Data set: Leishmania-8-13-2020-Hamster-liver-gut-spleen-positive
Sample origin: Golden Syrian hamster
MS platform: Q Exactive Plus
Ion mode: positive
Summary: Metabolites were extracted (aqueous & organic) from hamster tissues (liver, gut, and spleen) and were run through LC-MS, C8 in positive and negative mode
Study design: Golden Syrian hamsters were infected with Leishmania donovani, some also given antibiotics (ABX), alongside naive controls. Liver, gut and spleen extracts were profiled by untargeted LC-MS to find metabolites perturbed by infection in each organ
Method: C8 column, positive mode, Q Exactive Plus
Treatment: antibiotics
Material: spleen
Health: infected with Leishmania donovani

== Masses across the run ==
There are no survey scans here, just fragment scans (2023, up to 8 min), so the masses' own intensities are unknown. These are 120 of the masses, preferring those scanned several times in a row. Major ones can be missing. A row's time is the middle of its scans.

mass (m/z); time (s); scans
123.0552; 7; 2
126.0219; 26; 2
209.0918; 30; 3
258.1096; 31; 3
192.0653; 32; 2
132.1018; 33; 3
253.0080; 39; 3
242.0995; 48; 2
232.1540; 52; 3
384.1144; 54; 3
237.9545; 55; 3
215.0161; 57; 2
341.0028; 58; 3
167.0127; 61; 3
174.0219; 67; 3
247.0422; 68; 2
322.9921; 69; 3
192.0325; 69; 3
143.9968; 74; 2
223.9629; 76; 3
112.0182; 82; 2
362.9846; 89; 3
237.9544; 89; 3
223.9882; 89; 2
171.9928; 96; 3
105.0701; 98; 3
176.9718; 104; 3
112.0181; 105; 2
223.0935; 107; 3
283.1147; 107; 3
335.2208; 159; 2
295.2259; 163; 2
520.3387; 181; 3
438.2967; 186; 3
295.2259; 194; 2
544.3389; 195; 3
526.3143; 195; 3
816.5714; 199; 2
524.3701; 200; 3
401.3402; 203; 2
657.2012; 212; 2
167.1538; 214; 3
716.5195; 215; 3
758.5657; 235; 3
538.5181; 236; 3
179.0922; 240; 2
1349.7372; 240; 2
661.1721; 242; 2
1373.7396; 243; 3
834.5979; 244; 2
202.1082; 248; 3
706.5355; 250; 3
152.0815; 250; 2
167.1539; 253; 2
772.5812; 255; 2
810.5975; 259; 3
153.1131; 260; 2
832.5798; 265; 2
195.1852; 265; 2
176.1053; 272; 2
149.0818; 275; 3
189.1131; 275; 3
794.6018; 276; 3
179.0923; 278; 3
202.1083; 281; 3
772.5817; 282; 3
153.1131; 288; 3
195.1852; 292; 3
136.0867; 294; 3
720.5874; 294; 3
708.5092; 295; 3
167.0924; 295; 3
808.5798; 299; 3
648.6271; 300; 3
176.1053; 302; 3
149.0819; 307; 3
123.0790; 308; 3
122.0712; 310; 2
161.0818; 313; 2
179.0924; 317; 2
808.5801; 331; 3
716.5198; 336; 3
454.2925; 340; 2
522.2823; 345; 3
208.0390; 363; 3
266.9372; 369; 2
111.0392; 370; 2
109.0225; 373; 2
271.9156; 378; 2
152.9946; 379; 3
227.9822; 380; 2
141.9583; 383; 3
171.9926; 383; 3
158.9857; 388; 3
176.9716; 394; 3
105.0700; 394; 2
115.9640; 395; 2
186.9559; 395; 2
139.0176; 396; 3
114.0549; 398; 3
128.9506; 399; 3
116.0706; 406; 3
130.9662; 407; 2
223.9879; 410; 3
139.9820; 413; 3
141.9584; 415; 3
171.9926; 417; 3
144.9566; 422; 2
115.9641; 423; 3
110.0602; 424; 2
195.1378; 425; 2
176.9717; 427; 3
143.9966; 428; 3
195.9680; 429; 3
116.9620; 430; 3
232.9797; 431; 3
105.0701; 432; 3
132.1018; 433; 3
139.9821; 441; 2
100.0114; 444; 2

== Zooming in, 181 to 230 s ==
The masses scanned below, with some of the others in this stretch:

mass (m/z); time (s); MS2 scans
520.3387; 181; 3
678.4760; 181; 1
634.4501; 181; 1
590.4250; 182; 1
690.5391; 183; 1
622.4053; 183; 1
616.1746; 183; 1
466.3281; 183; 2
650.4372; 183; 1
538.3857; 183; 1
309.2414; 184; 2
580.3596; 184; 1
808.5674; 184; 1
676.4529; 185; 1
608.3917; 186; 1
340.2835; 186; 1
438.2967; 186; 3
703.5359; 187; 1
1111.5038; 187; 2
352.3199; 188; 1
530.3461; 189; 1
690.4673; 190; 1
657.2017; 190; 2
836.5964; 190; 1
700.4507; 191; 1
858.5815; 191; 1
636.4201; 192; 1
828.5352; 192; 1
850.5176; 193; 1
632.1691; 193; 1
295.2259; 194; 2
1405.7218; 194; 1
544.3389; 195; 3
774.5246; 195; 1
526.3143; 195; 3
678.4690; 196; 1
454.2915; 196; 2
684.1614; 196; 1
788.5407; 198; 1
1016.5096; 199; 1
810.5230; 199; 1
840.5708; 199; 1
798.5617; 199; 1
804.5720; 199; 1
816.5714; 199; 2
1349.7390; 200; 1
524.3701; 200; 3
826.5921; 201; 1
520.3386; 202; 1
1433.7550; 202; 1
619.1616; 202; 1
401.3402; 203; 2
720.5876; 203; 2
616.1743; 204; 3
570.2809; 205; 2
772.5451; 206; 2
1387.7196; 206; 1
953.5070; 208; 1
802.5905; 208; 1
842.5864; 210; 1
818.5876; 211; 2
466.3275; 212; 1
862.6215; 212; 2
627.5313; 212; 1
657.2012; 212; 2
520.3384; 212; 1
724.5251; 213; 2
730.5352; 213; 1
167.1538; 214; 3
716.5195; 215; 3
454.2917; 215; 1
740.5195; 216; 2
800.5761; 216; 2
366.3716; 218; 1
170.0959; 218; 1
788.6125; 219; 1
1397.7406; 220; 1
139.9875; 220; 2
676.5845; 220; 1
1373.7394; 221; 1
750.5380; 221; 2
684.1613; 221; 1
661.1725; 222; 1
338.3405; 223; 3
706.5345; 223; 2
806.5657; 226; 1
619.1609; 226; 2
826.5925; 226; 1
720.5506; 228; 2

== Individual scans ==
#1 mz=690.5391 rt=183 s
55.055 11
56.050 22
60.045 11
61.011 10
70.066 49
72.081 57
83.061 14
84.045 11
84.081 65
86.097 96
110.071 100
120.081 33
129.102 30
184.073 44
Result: Low-mass fragments fit 120.081 C8H10N+, 110.071 C5H8N3+, 86.097 C5H12N+, 84.081 C5H10N+, 84.045 C4H6NO+, 83.061 C4H7N2+, 72.081 C4H10N+, 70.066 C4H8N+, 60.045 C2H6NO+, 56.050 C3H6N+, 55.055 C4H7+. Possible markers: 120.081 (phenylalanine immonium), 110.071 (histidine immonium), 84.081 (lysine or pipecolate immonium).

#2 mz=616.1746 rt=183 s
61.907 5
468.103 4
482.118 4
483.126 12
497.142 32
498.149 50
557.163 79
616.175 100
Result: Ranked ion formulas (unconfirmed): C40H26NO6+ 0.08.

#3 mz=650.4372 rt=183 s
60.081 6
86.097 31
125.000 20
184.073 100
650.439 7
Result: Likely the lipid PC 25:1;O (C33H65NO9P, [M]+).
Peaks:
- 60.081 C3H10N+
- 86.097 C5H12N+
- 125.000 C2H6O4P+
- 184.073 C5H15NO4P+
- 650.439 precursor

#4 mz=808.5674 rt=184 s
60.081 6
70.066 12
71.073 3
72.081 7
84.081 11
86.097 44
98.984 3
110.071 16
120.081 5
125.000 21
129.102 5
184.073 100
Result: Tentatively CCCCCCCCCCCCCCCC(=O)OCC(COP(=O)([O-])OCC[N+](C)(C)C)OC(=O)CCCCCCCC1OOC(CCCCCCCC)O1 or a related isomer (C42H82NO11P, [M+H]+). Likely class: Glycerophospholipids.
Peaks:
- 60.081 C3H10N+
- 70.066 C4H8N+
- 72.081 C4H10N+
- 84.081 C5H10N+
- 86.097 C5H12N+
- 120.081 C8H10N+
- 125.000 C2H6O4P+
- 184.073 C5H15NO4P+
Structure candidates for C42H82NO11P [M+H]+, most likely first:
- 33% CCCCCCCCCCCCCCCC(=O)OCC(COP(=O)([O-])OCC[N+](C)(C)C)OC(=O)CCCCCCCC1OOC(CCCCCCCC)O1
- 67% not listed

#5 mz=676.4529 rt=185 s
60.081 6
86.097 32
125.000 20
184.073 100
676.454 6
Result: Ion formula probably C35H67NO9P+.
Peaks:
- 60.081 C3H10N+
- 86.097 C5H12N+
- 125.000 C2H6O4P+
- 184.073 C5H15NO4P+
- 676.454 precursor

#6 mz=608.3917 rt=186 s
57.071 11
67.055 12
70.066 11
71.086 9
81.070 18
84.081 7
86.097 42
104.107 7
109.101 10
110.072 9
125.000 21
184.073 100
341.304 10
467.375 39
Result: Ion formula probably C30H59NO9P+. Likely class: Glycerophospholipids.
Peaks:
- 57.071 C4H9+
- 67.055 C5H7+
- 70.066 C4H8N+
- 71.086 C5H11+
- 81.070 C6H9+
- 84.081 C5H10N+
- 86.097 C5H12N+
- 104.107 C5H14NO+
- 109.101 C8H13+
- 125.000 C2H6O4P+
- 184.073 C5H15NO4P+
- 467.375 C28H51O5+

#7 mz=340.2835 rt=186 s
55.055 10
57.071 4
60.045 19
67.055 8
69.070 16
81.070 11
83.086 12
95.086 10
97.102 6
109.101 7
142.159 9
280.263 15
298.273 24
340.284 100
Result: Ion C20H38NO3+, likely [M+H]+ of C20H37NO3; structure open. Likely class: Fatty Acyls.
Peaks:
- 55.055 C4H7+
- 57.071 C4H9+
- 60.045 C2H6NO+
- 67.055 C5H7+
- 69.070 C5H9+
- 81.070 C6H9+
- 83.086 C6H11+
- 95.086 C7H11+
- 97.102 C7H13+
- 109.101 C8H13+
- 142.159 C9H20N+
- 280.263 C18H34NO+ (C2H4O2 lost)
- 298.273 C18H36NO2+ (C2H2O lost)
- 340.284 precursor

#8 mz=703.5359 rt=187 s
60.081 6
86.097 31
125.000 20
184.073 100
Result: A weak lead: SM 33:2;O3, C38H75N2O7P, [M+H]+.
Peaks:
- 60.081 C3H10N+
- 86.097 C5H12N+
- 125.000 C2H6O4P+
- 184.073 C5H15NO4P+

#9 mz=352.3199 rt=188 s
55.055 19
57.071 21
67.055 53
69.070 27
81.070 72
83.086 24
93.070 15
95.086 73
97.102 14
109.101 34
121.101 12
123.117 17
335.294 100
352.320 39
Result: Ion formula C22H42NO2+; adduct and structure open.
Peaks:
- 55.055 C4H7+
- 57.071 C4H9+
- 67.055 C5H7+
- 69.070 C5H9+
- 81.070 C6H9+
- 83.086 C6H11+
- 93.070 C7H9+
- 95.086 C7H11+
- 97.102 C7H13+
- 109.101 C8H13+
- 121.101 C9H13+
- 123.117 C9H15+
- 352.320 precursor

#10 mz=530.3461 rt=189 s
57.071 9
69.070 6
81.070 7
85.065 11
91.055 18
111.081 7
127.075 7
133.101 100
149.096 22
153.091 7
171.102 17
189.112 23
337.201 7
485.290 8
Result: Ion C31H48NO6+, likely [M+NH4]+ of C31H44O6; structure open. Likely class: Benzene and substituted derivatives.
Peaks:
- 57.071 C4H9+
- 69.070 C5H9+
- 81.070 C6H9+
- 85.065 C5H9O+
- 91.055 C7H7+
- 111.081 C7H11O+
- 127.075 C7H11O2+
- 133.101 C10H13+
- 149.096 C10H13O+
- 153.091 C9H13O2+
- 171.102 C9H15O3+
- 189.112 C9H17O4+
- 337.201 C19H29O5+
- 485.290 C29H41O6+ (C2H7N lost)

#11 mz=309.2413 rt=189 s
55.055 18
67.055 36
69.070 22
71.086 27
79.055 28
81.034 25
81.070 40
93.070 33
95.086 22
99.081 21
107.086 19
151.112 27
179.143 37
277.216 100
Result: A weak lead: FA 18:3;O methyl ester, C19H32O3, [M+H]+.
Peaks:
- 55.055 C4H7+
- 67.055 C5H7+
- 69.070 C5H9+
- 71.086 C5H11+
- 79.055 C6H7+
- 81.034 C5H5O+
- 81.070 C6H9+
- 93.070 C7H9+
- 95.086 C7H11+
- 99.081 C6H11O+
- 107.086 C8H11+
- 151.112 C10H15O+
- 179.143 C12H19O+
- 277.216 C18H29O2+ (CH4O lost)

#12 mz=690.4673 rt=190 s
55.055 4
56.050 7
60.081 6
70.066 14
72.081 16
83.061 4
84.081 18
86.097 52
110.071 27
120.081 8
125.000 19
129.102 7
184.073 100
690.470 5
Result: Ion formula probably C36H69NO9P+. This ion alone may not settle the call.
Peaks:
- 56.050 C3H6N+
- 60.081 C3H10N+
- 70.066 C4H8N+
- 72.081 C4H10N+
- 84.081 C5H10N+
- 86.097 C5H12N+
- 120.081 C8H10N+
- 125.000 C2H6O4P+
- 184.073 C5H15NO4P+
- 690.470 precursor

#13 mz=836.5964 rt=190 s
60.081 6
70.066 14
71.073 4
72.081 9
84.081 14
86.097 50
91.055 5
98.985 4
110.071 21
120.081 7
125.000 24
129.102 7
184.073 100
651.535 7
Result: Low-mass fragments fit 120.081 C8H10N+, 110.071 C5H8N3+, 86.097 C5H12N+, 84.081 C5H10N+, 72.081 C4H10N+, 70.066 C4H8N+, 60.081 C3H10N+. Possible markers: 110.071 (histidine immonium).

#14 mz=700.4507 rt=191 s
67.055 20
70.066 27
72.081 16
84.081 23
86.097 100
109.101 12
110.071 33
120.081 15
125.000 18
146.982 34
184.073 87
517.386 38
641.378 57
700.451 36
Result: A weak lead: PC 27:1;O, C35H68NO9P, [M+Na]+. A better scan would help confirm this.
Peaks:
- 67.055 C5H7+
- 70.066 C4H8N+
- 72.081 C4H10N+
- 84.081 C5H10N+
- 86.097 C5H12N+
- 109.101 C8H13+
- 120.081 C8H10N+
- 146.982 C2H5NaO4P+
- 517.386 C30H54NaO5+
- 641.378 C32H59NaO9P+ (C3H9N lost)
- 700.451 precursor

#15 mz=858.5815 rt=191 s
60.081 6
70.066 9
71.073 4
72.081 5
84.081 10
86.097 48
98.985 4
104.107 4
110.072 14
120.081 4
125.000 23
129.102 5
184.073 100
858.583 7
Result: Ion formula probably C46H85NO11P+. Likely class: Glycerophospholipids.
Peaks:
- 60.081 C3H10N+
- 70.066 C4H8N+
- 72.081 C4H10N+
- 84.081 C5H10N+
- 86.097 C5H12N+
- 98.985 H4O4P+
- 104.107 C5H14NO+
- 120.081 C8H10N+
- 125.000 C2H6O4P+
- 184.073 C5H15NO4P+
- 858.583 precursor

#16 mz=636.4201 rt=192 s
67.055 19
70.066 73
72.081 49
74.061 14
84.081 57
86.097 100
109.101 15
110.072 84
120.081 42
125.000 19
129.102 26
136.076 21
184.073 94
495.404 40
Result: Ion formula C32H63NO9P+; adduct and structure open. Likely class: Glycerophospholipids. A better scan would help confirm this.
Peaks:
- 67.055 C5H7+
- 70.066 C4H8N+
- 72.081 C4H10N+
- 74.061 C3H8NO+
- 84.081 C5H10N+
- 86.097 C5H12N+
- 109.101 C8H13+
- 120.081 C8H10N+
- 125.000 C2H6O4P+
- 136.076 C8H10NO+
- 184.073 C5H15NO4P+
- 495.404 C30H55O5+

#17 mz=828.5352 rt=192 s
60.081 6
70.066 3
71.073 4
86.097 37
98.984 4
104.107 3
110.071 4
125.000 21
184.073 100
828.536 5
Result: Ion formula probably C44H79NO11P+. Likely class: Glycerophospholipids.
Peaks:
- 60.081 C3H10N+
- 86.097 C5H12N+
- 125.000 C2H6O4P+
- 184.073 C5H15NO4P+
- 828.536 precursor

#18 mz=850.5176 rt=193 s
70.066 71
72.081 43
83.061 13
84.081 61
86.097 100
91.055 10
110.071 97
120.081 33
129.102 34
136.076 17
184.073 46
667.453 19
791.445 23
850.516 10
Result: Ion formula probably C44H78NNaO11P+. This ion alone may not settle the call.
Peaks:
- 70.066 C4H8N+
- 72.081 C4H10N+
- 84.081 C5H10N+
- 86.097 C5H12N+
- 91.055 C7H7+
- 120.081 C8H10N+
- 136.076 C8H10NO+
- 791.445 C41H69NaO11P+ (C3H9N lost)
- 850.516 precursor

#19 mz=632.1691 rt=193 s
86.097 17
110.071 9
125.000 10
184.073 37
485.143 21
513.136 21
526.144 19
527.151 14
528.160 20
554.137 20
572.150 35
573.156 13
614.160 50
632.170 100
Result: Formula C27H24F3N7O8 ([M+H]+), rings plus double bonds: 18. No structure assigned.
Peaks:
- 86.097 C5H12N+
- 110.071 C5H8N3+
- 572.150 C25H21F3N7O6+ (C2H4O2 lost)
- 614.160 C27H23F3N7O7+ (H2O lost)
- 632.170 precursor

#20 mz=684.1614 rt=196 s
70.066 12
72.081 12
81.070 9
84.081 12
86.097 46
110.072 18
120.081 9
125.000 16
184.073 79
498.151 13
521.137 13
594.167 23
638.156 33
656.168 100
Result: Neutral losses: CO to 656.168. Low-mass fragments fit 120.081 C8H10N+, 86.097 C5H12N+, 84.081 C5H10N+, 81.070 C6H9+, 72.081 C4H10N+, 70.066 C4H8N+.

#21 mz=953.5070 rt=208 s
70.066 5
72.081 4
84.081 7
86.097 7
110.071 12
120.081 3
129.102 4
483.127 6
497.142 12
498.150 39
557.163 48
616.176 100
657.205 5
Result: Low-mass fragments fit 110.071 C5H8N3+, 86.097 C5H12N+, 84.081 C5H10N+, 70.066 C4H8N+.

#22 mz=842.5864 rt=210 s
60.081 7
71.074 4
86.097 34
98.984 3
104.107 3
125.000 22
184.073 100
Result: A weak lead: PC 38:4;O2, C46H84NO10P, [M+H]+.
Peaks:
- 60.081 C3H10N+
- 86.097 C5H12N+
- 125.000 C2H6O4P+
- 184.073 C5H15NO4P+

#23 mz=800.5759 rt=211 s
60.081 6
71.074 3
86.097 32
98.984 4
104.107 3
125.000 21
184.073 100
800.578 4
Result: Ion formula probably C44H83NO9P+. Likely class: Glycerophospholipids.
Peaks:
- 60.081 C3H10N+
- 86.097 C5H12N+
- 125.000 C2H6O4P+
- 184.073 C5H15NO4P+
- 800.578 precursor

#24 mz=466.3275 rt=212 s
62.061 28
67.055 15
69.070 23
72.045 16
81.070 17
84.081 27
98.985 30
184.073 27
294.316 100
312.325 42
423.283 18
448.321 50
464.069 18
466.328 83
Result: A weak lead: LPE O-18:1, C23H48NO6P, [M+H]+.
Peaks:
- 62.061 C2H8NO+
- 67.055 C5H7+
- 69.070 C5H9+
- 72.045 C3H6NO+
- 81.070 C6H9+
- 84.081 C5H10N+
- 98.985 H4O4P+
- 184.073 C5H15NO4P+
- 294.316 C20H40N+
- 448.321 C23H47NO5P+ (H2O lost)
- 466.328 precursor

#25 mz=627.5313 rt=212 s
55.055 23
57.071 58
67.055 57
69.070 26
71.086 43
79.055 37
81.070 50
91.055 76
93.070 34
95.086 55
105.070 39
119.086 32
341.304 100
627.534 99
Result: Ion formula probably C41H71O4+.
Peaks:
- 55.055 C4H7+
- 57.071 C4H9+
- 67.055 C5H7+
- 69.070 C5H9+
- 71.086 C5H11+
- 79.055 C6H7+
- 81.070 C6H9+
- 91.055 C7H7+
- 93.070 C7H9+
- 95.086 C7H11+
- 105.070 C8H9+
- 119.086 C9H11+
- 627.534 precursor

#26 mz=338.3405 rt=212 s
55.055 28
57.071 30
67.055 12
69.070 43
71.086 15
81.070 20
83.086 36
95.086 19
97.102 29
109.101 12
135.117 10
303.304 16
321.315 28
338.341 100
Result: Ion C22H44NO+, likely [M+H]+ of C22H43NO; structure open. Likely class: Fatty Acyls.
Peaks:
- 55.055 C4H7+
- 57.071 C4H9+
- 67.055 C5H7+
- 69.070 C5H9+
- 71.086 C5H11+
- 81.070 C6H9+
- 83.086 C6H11+
- 95.086 C7H11+
- 97.102 C7H13+
- 109.101 C8H13+
- 135.117 C10H15+
- 303.304 C22H39+ (H2O + NH3 lost)
- 321.315 C22H41O+ (NH3 lost)
- 338.341 precursor

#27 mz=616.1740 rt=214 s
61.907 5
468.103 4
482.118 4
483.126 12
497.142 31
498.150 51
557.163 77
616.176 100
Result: Ranked ion formulas (unconfirmed): C40H26NO6+ 0.10.

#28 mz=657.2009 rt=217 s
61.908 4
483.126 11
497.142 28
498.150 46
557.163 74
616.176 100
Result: Ranked ion formulas (unconfirmed): C42H29N2O6+ 0.09.

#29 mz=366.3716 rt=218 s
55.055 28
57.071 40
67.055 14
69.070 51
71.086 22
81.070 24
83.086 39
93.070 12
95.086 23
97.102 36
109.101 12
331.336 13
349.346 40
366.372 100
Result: Ion C24H48NO+, likely [M+H]+ of C24H47NO; structure open.
Peaks:
- 55.055 C4H7+
- 57.071 C4H9+
- 67.055 C5H7+
- 69.070 C5H9+
- 71.086 C5H11+
- 81.070 C6H9+
- 83.086 C6H11+
- 93.070 C7H9+
- 95.086 C7H11+
- 97.102 C7H13+
- 109.101 C8H13+
- 331.336 C24H43+ (H2O + NH3 lost)
- 349.346 C24H45O+ (NH3 lost)
- 366.372 precursor

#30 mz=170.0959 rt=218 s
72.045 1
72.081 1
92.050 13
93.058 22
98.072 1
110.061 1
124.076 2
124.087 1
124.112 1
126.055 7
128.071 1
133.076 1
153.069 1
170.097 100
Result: Ion formula C12H12N+; adduct and structure open. Likely class: Benzene and substituted derivatives. A better scan would help confirm this.
Peaks:
- 92.050 C6H6N+ (C6H6 lost)
- 93.058 C6H7N+•
- 153.069 C12H9+ (NH3 lost)
- 170.097 precursor

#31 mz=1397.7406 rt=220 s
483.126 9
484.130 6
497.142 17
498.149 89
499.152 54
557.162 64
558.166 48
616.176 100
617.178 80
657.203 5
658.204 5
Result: Ion formula probably C64H119O28P2+. This ion alone may not settle the call. Much of the strong signal is not assigned to this ion.

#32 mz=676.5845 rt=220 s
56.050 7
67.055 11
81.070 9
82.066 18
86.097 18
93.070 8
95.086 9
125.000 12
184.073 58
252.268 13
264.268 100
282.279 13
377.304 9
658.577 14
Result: Neutral losses: H2O to 658.577. Low-mass fragments fit 95.086 C7H11+, 93.070 C7H9+, 86.097 C5H12N+, 82.066 C5H8N+, 81.070 C6H9+, 67.055 C5H7+, 56.050 C3H6N+.

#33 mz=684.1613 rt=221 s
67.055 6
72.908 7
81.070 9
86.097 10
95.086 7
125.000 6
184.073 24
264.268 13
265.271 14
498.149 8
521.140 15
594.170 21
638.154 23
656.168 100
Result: Neutral losses: CO to 656.168. Low-mass fragments fit 95.086 C7H11+, 86.097 C5H12N+, 81.070 C6H9+, 67.055 C5H7+.

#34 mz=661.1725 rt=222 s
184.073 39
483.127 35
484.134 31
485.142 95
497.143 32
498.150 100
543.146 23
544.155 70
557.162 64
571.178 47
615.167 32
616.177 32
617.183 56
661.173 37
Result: Neutral losses: C6H8O6 to 485.142.

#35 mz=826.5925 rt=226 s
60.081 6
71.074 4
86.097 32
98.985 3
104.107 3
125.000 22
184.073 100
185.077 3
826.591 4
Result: Ion C46H85NO9P+, likely [M+H]+ of C46H84NO9P; structure open. Likely class: Glycerophospholipids.
Peaks:
- 60.081 C3H10N+
- 86.097 C5H12N+
- 125.000 C2H6O4P+
- 184.073 C5H15NO4P+
- 826.591 precursor

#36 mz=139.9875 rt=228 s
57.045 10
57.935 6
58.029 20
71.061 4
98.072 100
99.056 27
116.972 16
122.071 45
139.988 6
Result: Unknown.

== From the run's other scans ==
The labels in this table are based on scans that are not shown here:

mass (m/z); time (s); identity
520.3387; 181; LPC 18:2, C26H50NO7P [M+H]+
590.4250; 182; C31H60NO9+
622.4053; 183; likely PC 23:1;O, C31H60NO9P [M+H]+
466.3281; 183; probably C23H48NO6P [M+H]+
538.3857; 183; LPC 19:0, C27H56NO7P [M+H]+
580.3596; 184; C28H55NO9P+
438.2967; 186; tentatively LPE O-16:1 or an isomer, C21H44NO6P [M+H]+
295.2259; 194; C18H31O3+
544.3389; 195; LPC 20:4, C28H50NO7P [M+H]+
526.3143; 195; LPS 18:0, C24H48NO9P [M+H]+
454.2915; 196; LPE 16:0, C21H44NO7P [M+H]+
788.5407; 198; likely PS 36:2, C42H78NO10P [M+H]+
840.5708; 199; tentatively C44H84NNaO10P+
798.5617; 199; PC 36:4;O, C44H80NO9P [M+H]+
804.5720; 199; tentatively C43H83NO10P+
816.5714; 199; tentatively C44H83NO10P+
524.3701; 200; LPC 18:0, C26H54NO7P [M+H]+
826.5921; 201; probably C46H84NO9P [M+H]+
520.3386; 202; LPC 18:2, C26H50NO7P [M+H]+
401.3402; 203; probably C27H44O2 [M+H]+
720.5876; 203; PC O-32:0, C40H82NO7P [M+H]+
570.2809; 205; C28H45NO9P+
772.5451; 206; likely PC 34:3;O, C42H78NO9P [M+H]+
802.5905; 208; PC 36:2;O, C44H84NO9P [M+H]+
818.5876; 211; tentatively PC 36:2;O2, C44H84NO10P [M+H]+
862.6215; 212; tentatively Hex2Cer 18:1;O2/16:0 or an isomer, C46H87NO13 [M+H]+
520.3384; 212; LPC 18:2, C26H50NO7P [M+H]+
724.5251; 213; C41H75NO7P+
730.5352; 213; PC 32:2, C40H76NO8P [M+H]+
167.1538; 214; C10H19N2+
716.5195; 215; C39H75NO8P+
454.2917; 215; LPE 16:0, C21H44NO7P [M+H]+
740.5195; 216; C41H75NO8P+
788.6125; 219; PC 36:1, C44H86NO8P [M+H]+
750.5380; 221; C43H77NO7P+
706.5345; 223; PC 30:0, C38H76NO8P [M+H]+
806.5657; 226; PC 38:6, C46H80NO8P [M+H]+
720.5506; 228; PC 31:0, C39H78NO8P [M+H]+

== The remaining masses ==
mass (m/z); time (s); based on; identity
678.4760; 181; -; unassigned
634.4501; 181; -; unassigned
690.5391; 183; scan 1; unassigned
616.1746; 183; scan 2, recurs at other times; unassigned (perhaps background, or a peak's tail)
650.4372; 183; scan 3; likely PC 25:1;O, C33H65NO9P [M]+
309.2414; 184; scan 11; tentatively FA 18:3;O methyl ester, C19H32O3 [M+H]+
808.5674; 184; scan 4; tentatively CCCCCCCCCCCCCCCC(=O)OCC(COP(=O)([O-])OCC[N+](C)(C)C)OC(=O)CCCCCCCC1OOC(CCCCCCCC)O1 or an isomer, C42H82NO11P [M+H]+
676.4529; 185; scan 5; tentatively C35H67NO9P+
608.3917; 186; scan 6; tentatively C30H59NO9P+
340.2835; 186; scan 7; probably C20H37NO3 [M+H]+
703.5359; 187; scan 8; tentatively SM 33:2;O3, C38H75N2O7P [M+H]+
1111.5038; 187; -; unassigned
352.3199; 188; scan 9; C22H42NO2+
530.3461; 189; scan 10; probably C31H44O6 [M+NH4]+
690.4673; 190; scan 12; tentatively C36H69NO9P+
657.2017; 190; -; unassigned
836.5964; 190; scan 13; unassigned
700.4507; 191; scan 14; tentatively PC 27:1;O, C35H68NO9P [M+Na]+
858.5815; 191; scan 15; tentatively C46H85NO11P+
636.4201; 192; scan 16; probably C32H63NO9P+
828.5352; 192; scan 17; tentatively C44H79NO11P+
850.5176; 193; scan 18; tentatively C44H78NNaO11P+
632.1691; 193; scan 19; probably C27H24F3N7O8 [M+H]+
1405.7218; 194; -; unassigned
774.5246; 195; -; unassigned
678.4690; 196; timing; probably [M+H]+ of the molecule that gives 700.4507 (tentatively PC 27:1;O)
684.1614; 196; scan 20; unassigned
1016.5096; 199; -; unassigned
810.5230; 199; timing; probably [M+Na]+ of the molecule that gives 788.5407 (likely PS 36:2)
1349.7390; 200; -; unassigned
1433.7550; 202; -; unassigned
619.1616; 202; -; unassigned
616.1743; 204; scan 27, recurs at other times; unassigned (perhaps background, or a peak's tail)
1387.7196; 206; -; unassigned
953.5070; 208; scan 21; unassigned
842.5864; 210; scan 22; tentatively PC 38:4;O2, C46H84NO10P [M+H]+
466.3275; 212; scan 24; tentatively LPE O-18:1, C23H48NO6P [M+H]+
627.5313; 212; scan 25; tentatively C41H71O4+
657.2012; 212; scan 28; unassigned
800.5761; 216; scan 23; tentatively C44H83NO9P+
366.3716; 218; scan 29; probably C24H47NO [M+H]+
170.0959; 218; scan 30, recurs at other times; probably C12H12N+ (perhaps background, or a peak's tail)
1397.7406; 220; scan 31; tentatively C64H119O28P2+ (the spectrum may be mixed)
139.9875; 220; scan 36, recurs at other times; unassigned (perhaps background, or a peak's tail)
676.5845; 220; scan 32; unassigned
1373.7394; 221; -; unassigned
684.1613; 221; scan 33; unassigned
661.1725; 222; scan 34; unassigned
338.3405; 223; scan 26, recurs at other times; probably C22H43NO [M+H]+ (perhaps background, or a peak's tail)
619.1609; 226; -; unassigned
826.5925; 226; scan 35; probably C46H84NO9P [M+H]+

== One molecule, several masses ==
- At 191 s, 2 masses probably come from one molecule, tentatively PC 27:1;O (C35H68NO9P): 700.4507 [M+Na]+ and 678.4690 [M+H]+.
- At 198 s, 2 masses probably come from one molecule, likely PS 36:2 (C42H78NO10P): 788.5407 [M+H]+ and 810.5230 [M+Na]+.